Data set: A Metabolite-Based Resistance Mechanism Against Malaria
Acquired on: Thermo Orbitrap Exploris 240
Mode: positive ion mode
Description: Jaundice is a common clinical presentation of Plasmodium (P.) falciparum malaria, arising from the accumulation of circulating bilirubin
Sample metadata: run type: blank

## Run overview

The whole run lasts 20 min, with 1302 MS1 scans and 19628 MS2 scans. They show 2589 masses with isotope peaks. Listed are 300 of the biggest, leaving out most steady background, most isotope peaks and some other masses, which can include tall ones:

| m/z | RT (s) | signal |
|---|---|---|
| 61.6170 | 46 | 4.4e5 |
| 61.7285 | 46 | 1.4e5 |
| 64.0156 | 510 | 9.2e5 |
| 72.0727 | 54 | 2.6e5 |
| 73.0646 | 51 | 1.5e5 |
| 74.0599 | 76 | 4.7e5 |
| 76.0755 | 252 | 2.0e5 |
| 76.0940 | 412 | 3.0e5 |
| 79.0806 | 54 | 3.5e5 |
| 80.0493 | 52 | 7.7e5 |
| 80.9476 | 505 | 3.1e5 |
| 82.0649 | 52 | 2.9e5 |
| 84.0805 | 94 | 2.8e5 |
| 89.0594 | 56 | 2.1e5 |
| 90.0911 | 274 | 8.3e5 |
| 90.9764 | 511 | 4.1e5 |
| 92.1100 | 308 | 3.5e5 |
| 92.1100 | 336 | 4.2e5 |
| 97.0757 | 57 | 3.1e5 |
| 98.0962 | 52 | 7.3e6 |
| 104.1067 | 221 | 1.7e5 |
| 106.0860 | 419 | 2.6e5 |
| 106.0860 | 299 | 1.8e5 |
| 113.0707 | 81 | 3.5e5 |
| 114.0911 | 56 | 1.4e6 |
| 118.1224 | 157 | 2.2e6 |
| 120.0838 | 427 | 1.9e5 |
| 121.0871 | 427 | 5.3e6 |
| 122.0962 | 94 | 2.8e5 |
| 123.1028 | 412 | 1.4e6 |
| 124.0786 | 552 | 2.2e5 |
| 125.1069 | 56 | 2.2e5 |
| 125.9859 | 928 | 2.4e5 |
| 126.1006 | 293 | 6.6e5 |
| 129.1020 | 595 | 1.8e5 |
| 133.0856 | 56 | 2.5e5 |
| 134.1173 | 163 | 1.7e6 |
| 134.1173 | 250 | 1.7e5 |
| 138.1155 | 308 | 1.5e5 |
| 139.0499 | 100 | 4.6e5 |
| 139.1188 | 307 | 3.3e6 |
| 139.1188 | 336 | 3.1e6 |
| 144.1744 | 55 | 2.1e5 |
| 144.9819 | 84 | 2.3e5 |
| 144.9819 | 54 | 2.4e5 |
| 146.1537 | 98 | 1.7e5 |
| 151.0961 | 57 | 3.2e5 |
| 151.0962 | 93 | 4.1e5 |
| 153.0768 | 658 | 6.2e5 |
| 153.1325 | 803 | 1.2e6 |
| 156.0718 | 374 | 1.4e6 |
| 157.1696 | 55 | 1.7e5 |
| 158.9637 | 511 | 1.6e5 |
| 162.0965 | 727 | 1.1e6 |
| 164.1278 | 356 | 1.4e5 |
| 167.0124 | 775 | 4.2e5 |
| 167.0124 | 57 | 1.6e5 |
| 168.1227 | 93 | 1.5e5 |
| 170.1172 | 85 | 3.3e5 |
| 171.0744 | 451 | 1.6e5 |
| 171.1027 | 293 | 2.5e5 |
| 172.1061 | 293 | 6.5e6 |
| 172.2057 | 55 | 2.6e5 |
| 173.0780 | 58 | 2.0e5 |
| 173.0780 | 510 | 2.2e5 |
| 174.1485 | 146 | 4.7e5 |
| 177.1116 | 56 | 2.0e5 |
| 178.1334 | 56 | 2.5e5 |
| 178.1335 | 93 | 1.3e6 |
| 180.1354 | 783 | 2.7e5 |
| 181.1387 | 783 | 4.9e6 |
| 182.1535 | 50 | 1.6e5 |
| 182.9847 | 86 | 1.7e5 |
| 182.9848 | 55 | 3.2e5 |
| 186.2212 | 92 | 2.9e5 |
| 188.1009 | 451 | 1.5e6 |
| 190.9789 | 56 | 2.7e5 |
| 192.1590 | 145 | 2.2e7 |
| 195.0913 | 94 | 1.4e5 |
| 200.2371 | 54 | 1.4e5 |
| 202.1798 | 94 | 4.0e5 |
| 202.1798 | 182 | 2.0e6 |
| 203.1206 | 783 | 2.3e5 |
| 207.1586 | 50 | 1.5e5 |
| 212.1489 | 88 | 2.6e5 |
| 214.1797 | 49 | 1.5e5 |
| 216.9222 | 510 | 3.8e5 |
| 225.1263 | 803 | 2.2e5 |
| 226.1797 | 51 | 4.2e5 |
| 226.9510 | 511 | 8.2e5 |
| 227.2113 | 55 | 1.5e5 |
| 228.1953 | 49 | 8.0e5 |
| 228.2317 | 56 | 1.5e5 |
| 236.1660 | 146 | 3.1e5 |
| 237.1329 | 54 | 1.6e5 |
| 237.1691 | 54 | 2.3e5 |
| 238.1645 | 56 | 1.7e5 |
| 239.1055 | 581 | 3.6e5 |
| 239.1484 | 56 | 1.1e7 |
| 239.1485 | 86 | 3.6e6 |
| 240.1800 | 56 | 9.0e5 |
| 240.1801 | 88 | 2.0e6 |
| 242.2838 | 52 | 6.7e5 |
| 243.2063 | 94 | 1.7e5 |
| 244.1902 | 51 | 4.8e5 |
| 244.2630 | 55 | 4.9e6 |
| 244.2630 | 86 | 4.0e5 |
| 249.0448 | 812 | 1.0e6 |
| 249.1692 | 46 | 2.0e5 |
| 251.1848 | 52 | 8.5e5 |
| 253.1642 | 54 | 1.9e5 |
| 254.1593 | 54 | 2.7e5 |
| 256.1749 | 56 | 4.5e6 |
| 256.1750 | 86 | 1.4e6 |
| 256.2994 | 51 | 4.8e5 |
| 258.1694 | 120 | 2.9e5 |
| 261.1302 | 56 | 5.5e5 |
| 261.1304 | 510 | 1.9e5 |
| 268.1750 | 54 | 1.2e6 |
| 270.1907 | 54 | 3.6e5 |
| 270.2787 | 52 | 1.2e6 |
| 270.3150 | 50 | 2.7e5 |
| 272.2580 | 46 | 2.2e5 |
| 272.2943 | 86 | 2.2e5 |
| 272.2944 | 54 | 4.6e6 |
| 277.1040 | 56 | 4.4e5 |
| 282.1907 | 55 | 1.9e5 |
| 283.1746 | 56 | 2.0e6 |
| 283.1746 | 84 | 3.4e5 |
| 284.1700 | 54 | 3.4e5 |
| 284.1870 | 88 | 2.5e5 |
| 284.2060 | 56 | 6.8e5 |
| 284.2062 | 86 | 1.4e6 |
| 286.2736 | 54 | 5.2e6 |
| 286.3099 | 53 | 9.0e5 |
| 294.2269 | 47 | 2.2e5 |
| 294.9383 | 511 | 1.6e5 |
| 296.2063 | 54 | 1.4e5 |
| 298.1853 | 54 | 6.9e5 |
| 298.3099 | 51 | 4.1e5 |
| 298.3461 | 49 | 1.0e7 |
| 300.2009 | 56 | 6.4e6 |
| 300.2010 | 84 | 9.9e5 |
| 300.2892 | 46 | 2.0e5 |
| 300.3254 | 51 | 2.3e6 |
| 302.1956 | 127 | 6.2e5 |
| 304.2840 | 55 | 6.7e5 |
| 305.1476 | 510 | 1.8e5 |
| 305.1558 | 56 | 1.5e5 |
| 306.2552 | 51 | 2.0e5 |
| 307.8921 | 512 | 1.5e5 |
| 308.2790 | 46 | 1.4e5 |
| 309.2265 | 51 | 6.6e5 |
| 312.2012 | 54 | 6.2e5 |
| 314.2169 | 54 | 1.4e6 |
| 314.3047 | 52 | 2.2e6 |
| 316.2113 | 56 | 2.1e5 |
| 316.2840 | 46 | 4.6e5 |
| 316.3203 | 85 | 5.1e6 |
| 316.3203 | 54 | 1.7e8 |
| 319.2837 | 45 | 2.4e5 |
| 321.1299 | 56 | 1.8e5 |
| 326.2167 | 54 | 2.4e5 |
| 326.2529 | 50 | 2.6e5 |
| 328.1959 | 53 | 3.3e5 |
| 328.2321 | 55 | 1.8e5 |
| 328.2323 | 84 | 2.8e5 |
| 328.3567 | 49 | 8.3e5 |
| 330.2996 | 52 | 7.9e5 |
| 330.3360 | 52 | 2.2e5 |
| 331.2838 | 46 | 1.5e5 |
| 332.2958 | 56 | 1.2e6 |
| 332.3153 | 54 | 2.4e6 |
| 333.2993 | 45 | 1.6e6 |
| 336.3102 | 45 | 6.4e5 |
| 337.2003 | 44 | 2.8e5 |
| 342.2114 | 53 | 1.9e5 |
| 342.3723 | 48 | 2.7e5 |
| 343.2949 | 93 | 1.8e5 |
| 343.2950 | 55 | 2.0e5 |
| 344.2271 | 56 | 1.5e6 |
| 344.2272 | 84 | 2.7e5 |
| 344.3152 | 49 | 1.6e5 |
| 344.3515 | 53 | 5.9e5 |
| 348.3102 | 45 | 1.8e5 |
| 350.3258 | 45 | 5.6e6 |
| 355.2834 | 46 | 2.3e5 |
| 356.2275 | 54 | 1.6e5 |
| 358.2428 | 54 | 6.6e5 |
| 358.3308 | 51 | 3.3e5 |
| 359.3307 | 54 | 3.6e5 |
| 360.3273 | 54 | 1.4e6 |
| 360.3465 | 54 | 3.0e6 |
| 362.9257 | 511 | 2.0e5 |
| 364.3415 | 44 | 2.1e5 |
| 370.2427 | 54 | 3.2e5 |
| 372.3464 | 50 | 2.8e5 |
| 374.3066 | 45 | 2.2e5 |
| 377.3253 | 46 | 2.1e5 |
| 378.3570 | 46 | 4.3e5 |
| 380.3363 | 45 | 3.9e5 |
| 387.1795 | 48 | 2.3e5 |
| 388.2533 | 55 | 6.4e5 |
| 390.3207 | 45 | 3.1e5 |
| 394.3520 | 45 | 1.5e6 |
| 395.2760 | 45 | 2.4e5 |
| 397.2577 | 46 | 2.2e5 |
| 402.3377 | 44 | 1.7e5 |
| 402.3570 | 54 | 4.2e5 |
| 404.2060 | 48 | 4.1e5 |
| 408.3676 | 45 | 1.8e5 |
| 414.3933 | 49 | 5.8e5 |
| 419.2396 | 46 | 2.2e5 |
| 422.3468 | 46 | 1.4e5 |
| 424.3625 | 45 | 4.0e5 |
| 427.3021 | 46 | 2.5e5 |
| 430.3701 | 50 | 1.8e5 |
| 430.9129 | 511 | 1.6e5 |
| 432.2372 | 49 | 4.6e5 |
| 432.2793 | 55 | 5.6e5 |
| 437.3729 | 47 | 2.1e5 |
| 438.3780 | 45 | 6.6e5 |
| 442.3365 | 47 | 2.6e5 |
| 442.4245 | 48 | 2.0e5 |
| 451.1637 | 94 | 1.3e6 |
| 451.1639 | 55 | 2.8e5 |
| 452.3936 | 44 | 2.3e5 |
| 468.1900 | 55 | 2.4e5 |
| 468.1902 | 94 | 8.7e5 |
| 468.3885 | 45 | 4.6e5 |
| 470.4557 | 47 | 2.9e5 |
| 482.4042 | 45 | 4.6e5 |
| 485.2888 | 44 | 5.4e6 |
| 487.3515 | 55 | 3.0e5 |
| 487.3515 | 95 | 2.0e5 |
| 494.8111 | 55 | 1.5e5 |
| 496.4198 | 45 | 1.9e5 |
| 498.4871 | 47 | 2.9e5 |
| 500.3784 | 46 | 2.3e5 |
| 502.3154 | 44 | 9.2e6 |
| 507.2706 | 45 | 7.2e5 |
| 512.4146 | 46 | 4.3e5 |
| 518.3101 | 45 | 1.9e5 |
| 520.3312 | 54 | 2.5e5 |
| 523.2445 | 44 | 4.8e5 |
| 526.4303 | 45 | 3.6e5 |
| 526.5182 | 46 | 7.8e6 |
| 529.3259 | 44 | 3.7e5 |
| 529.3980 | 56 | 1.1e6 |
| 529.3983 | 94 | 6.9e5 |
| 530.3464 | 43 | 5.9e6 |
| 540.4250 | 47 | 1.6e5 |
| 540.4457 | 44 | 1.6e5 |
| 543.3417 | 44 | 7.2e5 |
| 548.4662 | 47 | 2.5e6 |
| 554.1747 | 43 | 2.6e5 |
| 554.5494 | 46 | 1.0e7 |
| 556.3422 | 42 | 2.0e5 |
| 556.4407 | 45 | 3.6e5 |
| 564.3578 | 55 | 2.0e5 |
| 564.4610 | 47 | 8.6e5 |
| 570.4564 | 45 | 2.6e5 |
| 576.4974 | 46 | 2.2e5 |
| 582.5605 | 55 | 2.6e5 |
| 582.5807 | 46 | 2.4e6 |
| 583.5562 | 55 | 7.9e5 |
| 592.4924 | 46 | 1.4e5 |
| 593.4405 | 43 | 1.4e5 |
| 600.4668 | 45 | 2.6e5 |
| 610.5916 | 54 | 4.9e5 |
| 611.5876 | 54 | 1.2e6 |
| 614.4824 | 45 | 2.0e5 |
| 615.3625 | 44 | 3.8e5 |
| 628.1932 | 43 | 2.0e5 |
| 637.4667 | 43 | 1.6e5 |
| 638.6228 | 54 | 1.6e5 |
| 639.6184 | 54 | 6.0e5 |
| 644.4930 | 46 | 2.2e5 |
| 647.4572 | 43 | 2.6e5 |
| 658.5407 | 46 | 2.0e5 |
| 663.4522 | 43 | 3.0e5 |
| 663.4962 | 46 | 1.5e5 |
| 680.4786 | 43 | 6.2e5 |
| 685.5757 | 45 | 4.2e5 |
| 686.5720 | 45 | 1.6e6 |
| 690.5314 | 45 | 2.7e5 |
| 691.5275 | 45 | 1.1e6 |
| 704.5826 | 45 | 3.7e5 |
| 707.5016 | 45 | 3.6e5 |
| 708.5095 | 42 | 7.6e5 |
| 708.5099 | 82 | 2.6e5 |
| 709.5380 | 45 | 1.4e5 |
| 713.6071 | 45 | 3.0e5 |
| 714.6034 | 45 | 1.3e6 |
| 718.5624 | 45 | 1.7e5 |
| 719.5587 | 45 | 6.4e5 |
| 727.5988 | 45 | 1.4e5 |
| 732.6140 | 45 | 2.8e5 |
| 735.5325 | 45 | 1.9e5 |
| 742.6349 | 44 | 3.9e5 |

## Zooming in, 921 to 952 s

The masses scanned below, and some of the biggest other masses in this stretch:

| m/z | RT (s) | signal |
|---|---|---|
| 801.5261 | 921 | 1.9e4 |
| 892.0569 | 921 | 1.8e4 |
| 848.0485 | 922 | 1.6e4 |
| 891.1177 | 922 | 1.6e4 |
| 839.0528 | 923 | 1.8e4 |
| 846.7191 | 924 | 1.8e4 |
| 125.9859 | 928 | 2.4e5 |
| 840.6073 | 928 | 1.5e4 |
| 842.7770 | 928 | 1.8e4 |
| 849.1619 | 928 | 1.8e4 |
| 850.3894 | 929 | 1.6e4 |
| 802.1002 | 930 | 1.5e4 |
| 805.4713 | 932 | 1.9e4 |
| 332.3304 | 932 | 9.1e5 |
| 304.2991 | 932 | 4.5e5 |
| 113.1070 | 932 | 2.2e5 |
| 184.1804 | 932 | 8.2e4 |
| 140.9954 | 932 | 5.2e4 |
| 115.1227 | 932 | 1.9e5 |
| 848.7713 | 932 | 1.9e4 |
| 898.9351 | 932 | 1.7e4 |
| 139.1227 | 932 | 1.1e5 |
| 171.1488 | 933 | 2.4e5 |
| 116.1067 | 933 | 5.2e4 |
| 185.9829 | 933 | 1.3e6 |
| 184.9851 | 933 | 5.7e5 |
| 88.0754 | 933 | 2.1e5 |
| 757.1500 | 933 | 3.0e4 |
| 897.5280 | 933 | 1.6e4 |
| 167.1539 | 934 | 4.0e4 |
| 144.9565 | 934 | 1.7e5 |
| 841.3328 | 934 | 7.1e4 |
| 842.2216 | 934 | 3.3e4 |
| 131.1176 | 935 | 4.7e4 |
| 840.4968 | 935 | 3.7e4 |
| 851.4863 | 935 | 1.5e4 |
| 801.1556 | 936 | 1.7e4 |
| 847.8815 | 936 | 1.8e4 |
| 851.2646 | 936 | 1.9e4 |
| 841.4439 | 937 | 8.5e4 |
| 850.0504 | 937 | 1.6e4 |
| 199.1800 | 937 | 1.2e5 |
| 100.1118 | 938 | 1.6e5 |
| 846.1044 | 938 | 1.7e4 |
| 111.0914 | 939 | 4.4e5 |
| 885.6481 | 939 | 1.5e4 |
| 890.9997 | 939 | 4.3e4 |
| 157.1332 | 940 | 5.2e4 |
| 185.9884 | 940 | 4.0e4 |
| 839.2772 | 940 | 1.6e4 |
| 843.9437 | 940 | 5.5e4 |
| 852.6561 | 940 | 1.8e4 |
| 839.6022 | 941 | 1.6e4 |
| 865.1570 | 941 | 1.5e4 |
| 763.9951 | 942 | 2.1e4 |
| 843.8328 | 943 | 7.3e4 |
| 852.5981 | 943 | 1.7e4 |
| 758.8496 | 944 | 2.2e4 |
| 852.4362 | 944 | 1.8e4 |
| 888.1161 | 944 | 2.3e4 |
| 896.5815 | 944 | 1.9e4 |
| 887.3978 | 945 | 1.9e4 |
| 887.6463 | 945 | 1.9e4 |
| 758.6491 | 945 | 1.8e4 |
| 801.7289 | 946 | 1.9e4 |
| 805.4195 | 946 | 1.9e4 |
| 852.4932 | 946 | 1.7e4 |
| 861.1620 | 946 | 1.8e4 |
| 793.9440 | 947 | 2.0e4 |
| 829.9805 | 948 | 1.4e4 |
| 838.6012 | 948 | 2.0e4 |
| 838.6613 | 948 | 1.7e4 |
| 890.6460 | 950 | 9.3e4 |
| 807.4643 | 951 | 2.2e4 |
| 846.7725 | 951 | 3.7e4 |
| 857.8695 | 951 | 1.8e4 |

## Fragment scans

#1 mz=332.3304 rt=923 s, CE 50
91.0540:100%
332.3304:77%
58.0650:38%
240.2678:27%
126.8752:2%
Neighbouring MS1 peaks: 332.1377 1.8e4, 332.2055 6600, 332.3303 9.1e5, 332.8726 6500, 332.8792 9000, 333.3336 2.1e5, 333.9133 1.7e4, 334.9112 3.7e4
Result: [M]+ of C23H42N: Benzyl-dimethyl-tetradecylammonium, CCCCCCCCCCCCCC[N+](C)(C)Cc1ccccc1, or an isomer much like it. Class: Benzene and substituted derivatives.
Peak formulas, by exact mass: 58.0650 C3H8N+; 91.0540 C7H7+; 240.2678 C16H34N+ loss of C7H8; 332.3304 precursor

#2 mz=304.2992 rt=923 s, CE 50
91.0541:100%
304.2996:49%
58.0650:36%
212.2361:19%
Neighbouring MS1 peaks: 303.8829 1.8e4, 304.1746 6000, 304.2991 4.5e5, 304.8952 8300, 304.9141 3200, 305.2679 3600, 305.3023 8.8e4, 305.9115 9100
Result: [M]+ of C21H38N: Benzododecinium, CCCCCCCCCCCC[N+](C)(C)Cc1ccccc1, or an isomer much like it. Class: Benzene and substituted derivatives.
Peak formulas, by exact mass: 58.0650 C3H8N+; 91.0541 C7H7+; 212.2361 C14H30N+ loss of C7H8; 304.2996 precursor

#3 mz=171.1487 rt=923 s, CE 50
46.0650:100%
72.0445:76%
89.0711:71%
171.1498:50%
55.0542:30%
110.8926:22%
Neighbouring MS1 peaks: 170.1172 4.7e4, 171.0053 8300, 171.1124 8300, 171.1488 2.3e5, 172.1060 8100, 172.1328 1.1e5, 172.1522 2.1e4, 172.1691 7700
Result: 3-Cyclohexyl-1,1-dimethylurea, CN(C)C(=O)NC1CCCCC1; C9H18N2O, [M+H]+. No standard was run. Class: Organic carbonic acids and derivatives.
Peak formulas, by exact mass: 46.0650 C2H8N+; 55.0542 C4H7+; 72.0445 C3H6NO+ loss of C6H13N; 89.0711 C3H9N2O+ loss of C6H10; 171.1498 precursor
Possible structures for C9H18N2O [M+H]+ (probability): 3-Cyclohexyl-1,1-dimethylurea, CN(C)C(=O)NC1CCCCC1: 91%; something else: 9%

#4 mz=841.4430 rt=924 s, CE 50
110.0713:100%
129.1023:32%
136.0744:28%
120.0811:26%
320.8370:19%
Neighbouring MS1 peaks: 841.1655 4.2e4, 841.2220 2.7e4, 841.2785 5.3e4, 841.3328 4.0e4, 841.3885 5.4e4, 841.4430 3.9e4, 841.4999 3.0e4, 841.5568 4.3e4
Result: Formula: undetermined. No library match. The spectrum may be mixed.

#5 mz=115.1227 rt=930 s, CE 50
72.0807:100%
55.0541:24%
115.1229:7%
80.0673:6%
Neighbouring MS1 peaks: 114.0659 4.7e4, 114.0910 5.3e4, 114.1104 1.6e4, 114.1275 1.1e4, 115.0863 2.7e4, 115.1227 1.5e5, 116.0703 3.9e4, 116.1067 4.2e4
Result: The ion is C6H15N2+.
Peak formulas, by exact mass: 55.0541 C4H7+ loss of C2H8N2; 72.0807 C4H10N+ loss of C2H5N; 115.1229 precursor

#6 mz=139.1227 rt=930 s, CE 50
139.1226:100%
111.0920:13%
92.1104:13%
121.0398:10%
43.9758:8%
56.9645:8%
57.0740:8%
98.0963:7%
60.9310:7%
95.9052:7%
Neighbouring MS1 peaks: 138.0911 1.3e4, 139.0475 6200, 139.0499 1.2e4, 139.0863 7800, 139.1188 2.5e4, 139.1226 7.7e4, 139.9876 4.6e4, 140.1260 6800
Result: Tentative composition C8H15N2+.

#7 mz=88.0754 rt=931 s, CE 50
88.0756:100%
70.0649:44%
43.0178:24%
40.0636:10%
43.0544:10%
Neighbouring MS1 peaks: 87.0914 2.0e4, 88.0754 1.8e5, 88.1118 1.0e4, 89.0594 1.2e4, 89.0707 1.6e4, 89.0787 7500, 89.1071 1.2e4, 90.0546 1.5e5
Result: Ion C4H10NO+, likely [M+H]+ of C4H9NO; structure open.
Peak formulas, by exact mass: 43.0178 C2H3O+ loss of C2H7N; 43.0544 C3H7+ loss of CH3NO; 70.0649 C4H8N+ loss of H2O; 88.0756 precursor

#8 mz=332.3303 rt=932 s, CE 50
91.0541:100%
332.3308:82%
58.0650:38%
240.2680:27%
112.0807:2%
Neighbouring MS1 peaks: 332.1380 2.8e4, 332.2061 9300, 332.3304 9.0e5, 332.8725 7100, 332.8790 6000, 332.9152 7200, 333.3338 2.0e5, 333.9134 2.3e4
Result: [M]+ of C23H42N: Benzyl-dimethyl-tetradecylammonium, CCCCCCCCCCCCCC[N+](C)(C)Cc1ccccc1, or an isomer much like it. Class: Benzene and substituted derivatives.
Peak formulas, by exact mass: 58.0650 C3H8N+; 91.0541 C7H7+; 240.2680 C16H34N+ loss of C7H8; 332.3308 precursor

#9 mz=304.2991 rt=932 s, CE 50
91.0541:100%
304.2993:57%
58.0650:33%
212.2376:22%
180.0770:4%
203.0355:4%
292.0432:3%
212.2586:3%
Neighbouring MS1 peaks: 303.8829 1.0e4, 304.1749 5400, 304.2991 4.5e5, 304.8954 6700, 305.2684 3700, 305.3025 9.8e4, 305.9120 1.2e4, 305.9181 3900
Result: The ion is C21H38N+. Class: Benzene and substituted derivatives.
Peak formulas, by exact mass: 58.0650 C3H8N+; 91.0541 C7H7+; 212.2376 C14H30N+ loss of C7H8; 304.2993 precursor

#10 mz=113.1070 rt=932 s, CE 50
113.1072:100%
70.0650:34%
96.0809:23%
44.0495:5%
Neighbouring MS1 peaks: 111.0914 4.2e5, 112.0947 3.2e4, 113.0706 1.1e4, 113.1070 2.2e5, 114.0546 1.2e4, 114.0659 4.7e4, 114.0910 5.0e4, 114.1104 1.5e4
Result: The ion is C6H13N2+.
Peak formulas, by exact mass: 44.0495 C2H6N+ loss of C4H7N; 70.0650 C4H8N+ loss of C2H5N; 96.0809 C6H10N+ loss of NH3; 113.1072 precursor
Possible structures for C6H12N2 [M+H]+ (probability): 2,4,5-trimethyl-2,3-dihydro-1H-imidazole, CC1=C(C)NC(C)N1: 3%; 5,6-dimethyl-1,2,3,6-tetrahydropyrazine, CC1=NCCNC1C: 3%; 1,2,3,6,7,8-hexahydro-1,4-diazocine, C1=NCCNCCC1: 3%; 1-[(2R)-pyrrolidin-2-yl]ethanimine, CC(=N)C1CCCN1: 3%; something else: 88%

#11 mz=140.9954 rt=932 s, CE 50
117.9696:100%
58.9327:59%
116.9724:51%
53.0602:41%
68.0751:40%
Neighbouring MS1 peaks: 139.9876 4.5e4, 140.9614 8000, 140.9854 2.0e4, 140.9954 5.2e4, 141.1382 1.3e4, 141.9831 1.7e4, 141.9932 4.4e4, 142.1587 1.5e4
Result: Reads as inorganic or metal-containing ion.

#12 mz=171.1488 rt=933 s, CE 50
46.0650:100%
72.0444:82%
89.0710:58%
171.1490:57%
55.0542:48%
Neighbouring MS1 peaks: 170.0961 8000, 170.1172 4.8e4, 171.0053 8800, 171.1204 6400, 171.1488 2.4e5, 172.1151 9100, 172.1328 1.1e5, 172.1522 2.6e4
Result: Ion C9H19N2O+, likely [M+H]+ of C9H18N2O; structure open. Class: Organic carbonic acids and derivatives.
Peak formulas, by exact mass: 46.0650 C2H8N+; 55.0542 C4H7+; 72.0444 C3H6NO+ loss of C6H13N; 89.0710 C3H9N2O+ loss of C6H10; 171.1490 precursor
Possible structures for C9H18N2O [M+H]+ (probability): 3-Cyclohexyl-1,1-dimethylurea, CN(C)C(=O)NC1CCCCC1: 31%; something else: 69%

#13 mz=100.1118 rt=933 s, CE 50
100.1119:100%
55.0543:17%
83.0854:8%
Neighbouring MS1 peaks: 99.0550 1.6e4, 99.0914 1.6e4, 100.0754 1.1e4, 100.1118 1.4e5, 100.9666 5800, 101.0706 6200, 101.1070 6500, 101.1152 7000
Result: The ion is C6H14N+.
Peak formulas, by exact mass: 55.0543 C4H7+ loss of C2H7N; 83.0854 C6H11+ loss of NH3; 100.1119 precursor

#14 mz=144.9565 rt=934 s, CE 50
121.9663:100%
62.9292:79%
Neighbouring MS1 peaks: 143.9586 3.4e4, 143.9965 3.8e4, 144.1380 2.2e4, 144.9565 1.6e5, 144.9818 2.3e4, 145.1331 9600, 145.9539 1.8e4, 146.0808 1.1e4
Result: Reads as inorganic or metal-containing ion. This scan alone may not settle the call.

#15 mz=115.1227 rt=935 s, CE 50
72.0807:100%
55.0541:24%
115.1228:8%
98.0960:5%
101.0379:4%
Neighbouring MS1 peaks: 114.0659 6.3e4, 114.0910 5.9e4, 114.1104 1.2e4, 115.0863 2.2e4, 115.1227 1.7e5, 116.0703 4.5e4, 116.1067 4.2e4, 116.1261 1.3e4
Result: Ion C6H15N2+, likely [M+H]+ of C6H14N2; structure open.
Peak formulas, by exact mass: 55.0541 C4H7+ loss of C2H8N2; 72.0807 C4H10N+ loss of C2H5N; 98.0960 C6H12N+ loss of NH3; 115.1228 precursor
Possible structures for C6H14N2 [M+H]+ (probability): 2,4,5-trimethylimidazolidine, CC1NC(C)C(C)N1: 5%; 2-methyl-1,3-diazepane, CC1NCCCCN1: 4%; N'-ethenylbutane-1,4-diamine, C=CNCCCCN: 4%; 2-(aziridin-1-yl)-2-methylpropan-1-amine, CC(C)(CN)N1CC1: 3%; something else: 84%

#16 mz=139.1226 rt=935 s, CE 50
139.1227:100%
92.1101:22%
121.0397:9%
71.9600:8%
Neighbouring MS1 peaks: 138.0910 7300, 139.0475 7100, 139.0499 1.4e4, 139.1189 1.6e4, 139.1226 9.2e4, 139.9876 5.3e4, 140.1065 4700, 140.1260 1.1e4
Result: Tentative composition C8H15N2+. This scan alone may not settle the call.

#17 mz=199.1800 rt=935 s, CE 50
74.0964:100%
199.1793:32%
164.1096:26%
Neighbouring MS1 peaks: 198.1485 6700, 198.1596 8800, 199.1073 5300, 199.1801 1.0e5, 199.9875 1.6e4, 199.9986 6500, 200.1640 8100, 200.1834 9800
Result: Ion C11H23N2O+, likely [M+H]+ of C11H22N2O; structure open. This scan alone may not settle the call.
Peak formulas, by exact mass: 74.0964 C4H12N+; 199.1793 precursor
Possible structures for C11H22N2O [M+H]+ (probability): 3-cyclohexyl-1,1-diethylurea, CCN(CC)C(=O)NC1CCCCC1: 23%; something else: 77%

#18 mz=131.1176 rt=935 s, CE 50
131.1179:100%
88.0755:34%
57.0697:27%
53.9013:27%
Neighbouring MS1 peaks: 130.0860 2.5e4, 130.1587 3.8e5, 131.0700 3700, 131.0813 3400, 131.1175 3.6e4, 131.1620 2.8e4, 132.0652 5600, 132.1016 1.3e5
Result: Ion C6H15N2O+, likely [M+H]+ of C6H14N2O; structure open. The spectrum may be mixed.
Peak formulas, by exact mass: 57.0697 C4H9+ loss of C2H6N2O; 88.0755 C4H10NO+ loss of C2H5N; 131.1179 precursor

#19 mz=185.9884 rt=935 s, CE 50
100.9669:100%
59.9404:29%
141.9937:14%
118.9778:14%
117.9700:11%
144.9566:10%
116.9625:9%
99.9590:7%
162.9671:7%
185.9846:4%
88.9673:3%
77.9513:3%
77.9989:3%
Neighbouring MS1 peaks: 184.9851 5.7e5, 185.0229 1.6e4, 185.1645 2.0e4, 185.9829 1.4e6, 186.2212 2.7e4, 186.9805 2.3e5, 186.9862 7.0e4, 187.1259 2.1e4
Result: Reads as inorganic or metal-containing ion. The spectrum may be mixed.

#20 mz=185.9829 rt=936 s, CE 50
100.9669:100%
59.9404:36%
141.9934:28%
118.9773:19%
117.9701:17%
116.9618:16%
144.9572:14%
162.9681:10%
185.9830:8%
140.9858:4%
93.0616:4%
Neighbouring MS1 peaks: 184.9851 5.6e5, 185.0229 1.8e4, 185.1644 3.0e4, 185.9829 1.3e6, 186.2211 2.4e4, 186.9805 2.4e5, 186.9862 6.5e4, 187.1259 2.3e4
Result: Reads as inorganic or metal-containing ion.

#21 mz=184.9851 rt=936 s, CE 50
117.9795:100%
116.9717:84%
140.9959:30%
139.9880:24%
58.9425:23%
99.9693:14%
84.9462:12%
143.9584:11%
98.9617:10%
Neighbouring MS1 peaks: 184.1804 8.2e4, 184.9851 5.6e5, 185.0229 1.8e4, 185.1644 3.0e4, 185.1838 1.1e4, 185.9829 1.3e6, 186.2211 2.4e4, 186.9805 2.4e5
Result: Reads as inorganic or metal-containing ion.

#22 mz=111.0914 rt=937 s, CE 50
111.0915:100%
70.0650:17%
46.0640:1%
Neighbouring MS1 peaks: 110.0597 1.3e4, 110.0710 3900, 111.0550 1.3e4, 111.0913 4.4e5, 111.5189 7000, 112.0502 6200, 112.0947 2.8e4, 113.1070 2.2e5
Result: The ion is C6H11N2+. This scan alone may not settle the call.
Peak formulas, by exact mass: 70.0650 C4H8N+ loss of C2H3N; 111.0915 precursor

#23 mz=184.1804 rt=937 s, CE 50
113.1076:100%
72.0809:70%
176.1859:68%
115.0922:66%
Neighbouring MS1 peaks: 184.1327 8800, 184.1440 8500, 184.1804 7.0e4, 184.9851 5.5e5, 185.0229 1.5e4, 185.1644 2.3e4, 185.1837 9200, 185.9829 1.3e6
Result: Ion C10H22N3+, likely [M+H]+ of C10H21N3; structure open.
Peak formulas, by exact mass: 72.0809 C4H10N+; 113.1076 C6H13N2+ loss of C4H9N

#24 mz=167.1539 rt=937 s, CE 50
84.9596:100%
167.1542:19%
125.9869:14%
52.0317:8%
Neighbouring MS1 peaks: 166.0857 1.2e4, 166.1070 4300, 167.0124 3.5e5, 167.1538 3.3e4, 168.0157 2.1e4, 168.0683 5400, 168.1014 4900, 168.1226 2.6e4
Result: Tentative composition C10H19N2+. This ion alone may not settle the call. Much of the strong signal is not assigned to this ion. The spectrum may be mixed.

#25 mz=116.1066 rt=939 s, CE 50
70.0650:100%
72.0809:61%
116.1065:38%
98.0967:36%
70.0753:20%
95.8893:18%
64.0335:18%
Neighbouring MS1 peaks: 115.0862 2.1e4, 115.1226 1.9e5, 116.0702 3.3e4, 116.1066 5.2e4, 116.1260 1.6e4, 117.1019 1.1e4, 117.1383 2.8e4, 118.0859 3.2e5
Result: The ion is C6H14NO+. This scan alone may not settle the call.
Peak formulas, by exact mass: 70.0650 C4H8N+ loss of C2H6O; 72.0809 C4H10N+ loss of C2H4O; 98.0967 C6H12N+ loss of H2O; 116.1065 precursor

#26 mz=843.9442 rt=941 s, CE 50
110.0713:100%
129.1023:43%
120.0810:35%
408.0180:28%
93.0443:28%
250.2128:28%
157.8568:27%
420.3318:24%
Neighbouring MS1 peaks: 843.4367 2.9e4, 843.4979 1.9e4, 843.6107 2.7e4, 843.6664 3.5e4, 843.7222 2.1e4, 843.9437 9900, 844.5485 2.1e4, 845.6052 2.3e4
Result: Formula: undetermined. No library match. The spectrum may be mixed.

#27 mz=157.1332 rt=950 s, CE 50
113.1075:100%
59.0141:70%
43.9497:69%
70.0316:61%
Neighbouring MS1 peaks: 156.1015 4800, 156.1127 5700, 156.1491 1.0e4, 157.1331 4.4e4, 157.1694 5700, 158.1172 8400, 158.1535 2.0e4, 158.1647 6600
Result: Tentative composition C8H17N2O+. Much of the strong signal is not assigned to this ion.

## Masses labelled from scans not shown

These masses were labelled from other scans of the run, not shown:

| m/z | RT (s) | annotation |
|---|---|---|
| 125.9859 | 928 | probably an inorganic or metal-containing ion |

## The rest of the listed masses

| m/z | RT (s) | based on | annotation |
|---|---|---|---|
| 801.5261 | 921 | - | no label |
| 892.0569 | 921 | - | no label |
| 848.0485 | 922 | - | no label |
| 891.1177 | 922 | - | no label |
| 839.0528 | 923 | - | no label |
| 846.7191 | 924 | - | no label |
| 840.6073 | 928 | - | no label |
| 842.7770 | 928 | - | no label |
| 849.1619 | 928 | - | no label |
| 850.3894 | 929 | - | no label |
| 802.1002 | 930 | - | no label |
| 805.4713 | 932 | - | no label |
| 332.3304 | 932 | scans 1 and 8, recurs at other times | Benzyl-dimethyl-tetradecylammonium or an isomer, C23H42N [M]+, usually a lab contaminant (perhaps background, or a peak's tail) |
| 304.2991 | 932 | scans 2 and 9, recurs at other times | Benzododecinium or an isomer, C21H38N [M]+, usually a lab contaminant (perhaps background, or a peak's tail) |
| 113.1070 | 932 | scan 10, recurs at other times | C6H13N2+ (perhaps background, or a peak's tail) |
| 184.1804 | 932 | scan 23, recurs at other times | probably C10H21N3 [M+H]+ (perhaps background, or a peak's tail) |
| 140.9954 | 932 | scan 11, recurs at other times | probably an inorganic or metal-containing ion (perhaps background, or a peak's tail) |
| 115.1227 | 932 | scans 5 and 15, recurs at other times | probably C6H14N2 [M+H]+ (perhaps background, or a peak's tail) |
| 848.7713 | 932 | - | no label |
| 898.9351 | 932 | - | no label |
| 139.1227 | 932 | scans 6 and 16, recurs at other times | tentatively C8H15N2+ (perhaps background, or a peak's tail) |
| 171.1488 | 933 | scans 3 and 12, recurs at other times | 3-Cyclohexyl-1,1-dimethylurea, C9H18N2O [M+H]+ (perhaps background, or a peak's tail) |
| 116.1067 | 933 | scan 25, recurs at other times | probably C6H14NO+ (perhaps background, or a peak's tail) |
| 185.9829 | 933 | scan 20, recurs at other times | probably an inorganic or metal-containing ion (perhaps background, or a peak's tail) |
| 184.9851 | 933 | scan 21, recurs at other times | probably an inorganic or metal-containing ion (perhaps background, or a peak's tail) |
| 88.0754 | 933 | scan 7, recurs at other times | probably C4H9NO [M+H]+ (perhaps background, or a peak's tail) |
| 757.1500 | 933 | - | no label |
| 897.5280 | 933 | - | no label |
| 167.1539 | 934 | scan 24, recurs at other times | tentatively C10H19N2+ (the spectrum may be mixed) (perhaps background, or a peak's tail) |
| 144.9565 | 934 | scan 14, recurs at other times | probably an inorganic or metal-containing ion (perhaps background, or a peak's tail) |
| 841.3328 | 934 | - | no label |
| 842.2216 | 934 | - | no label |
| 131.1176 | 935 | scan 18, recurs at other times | probably C6H14N2O [M+H]+ (the spectrum may be mixed) (perhaps background, or a peak's tail) |
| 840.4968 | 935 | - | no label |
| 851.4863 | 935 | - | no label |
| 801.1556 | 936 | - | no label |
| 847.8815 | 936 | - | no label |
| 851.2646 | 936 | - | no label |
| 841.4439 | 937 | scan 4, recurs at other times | no label (perhaps background, or a peak's tail) |
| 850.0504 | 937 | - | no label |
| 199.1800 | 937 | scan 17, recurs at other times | probably C11H22N2O [M+H]+ (perhaps background, or a peak's tail) |
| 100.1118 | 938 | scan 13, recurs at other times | C6H14N+ (perhaps background, or a peak's tail) |
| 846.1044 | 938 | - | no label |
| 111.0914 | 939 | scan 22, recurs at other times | probably C6H11N2+ (perhaps background, or a peak's tail) |
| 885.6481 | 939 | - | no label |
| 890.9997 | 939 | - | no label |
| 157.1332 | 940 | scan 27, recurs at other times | tentatively C8H17N2O+ (the spectrum may be mixed) (perhaps background, or a peak's tail) |
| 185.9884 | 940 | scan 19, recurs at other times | probably an inorganic or metal-containing ion (perhaps background, or a peak's tail) |
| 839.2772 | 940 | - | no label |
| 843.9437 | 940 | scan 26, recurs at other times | no label (perhaps background, or a peak's tail) |
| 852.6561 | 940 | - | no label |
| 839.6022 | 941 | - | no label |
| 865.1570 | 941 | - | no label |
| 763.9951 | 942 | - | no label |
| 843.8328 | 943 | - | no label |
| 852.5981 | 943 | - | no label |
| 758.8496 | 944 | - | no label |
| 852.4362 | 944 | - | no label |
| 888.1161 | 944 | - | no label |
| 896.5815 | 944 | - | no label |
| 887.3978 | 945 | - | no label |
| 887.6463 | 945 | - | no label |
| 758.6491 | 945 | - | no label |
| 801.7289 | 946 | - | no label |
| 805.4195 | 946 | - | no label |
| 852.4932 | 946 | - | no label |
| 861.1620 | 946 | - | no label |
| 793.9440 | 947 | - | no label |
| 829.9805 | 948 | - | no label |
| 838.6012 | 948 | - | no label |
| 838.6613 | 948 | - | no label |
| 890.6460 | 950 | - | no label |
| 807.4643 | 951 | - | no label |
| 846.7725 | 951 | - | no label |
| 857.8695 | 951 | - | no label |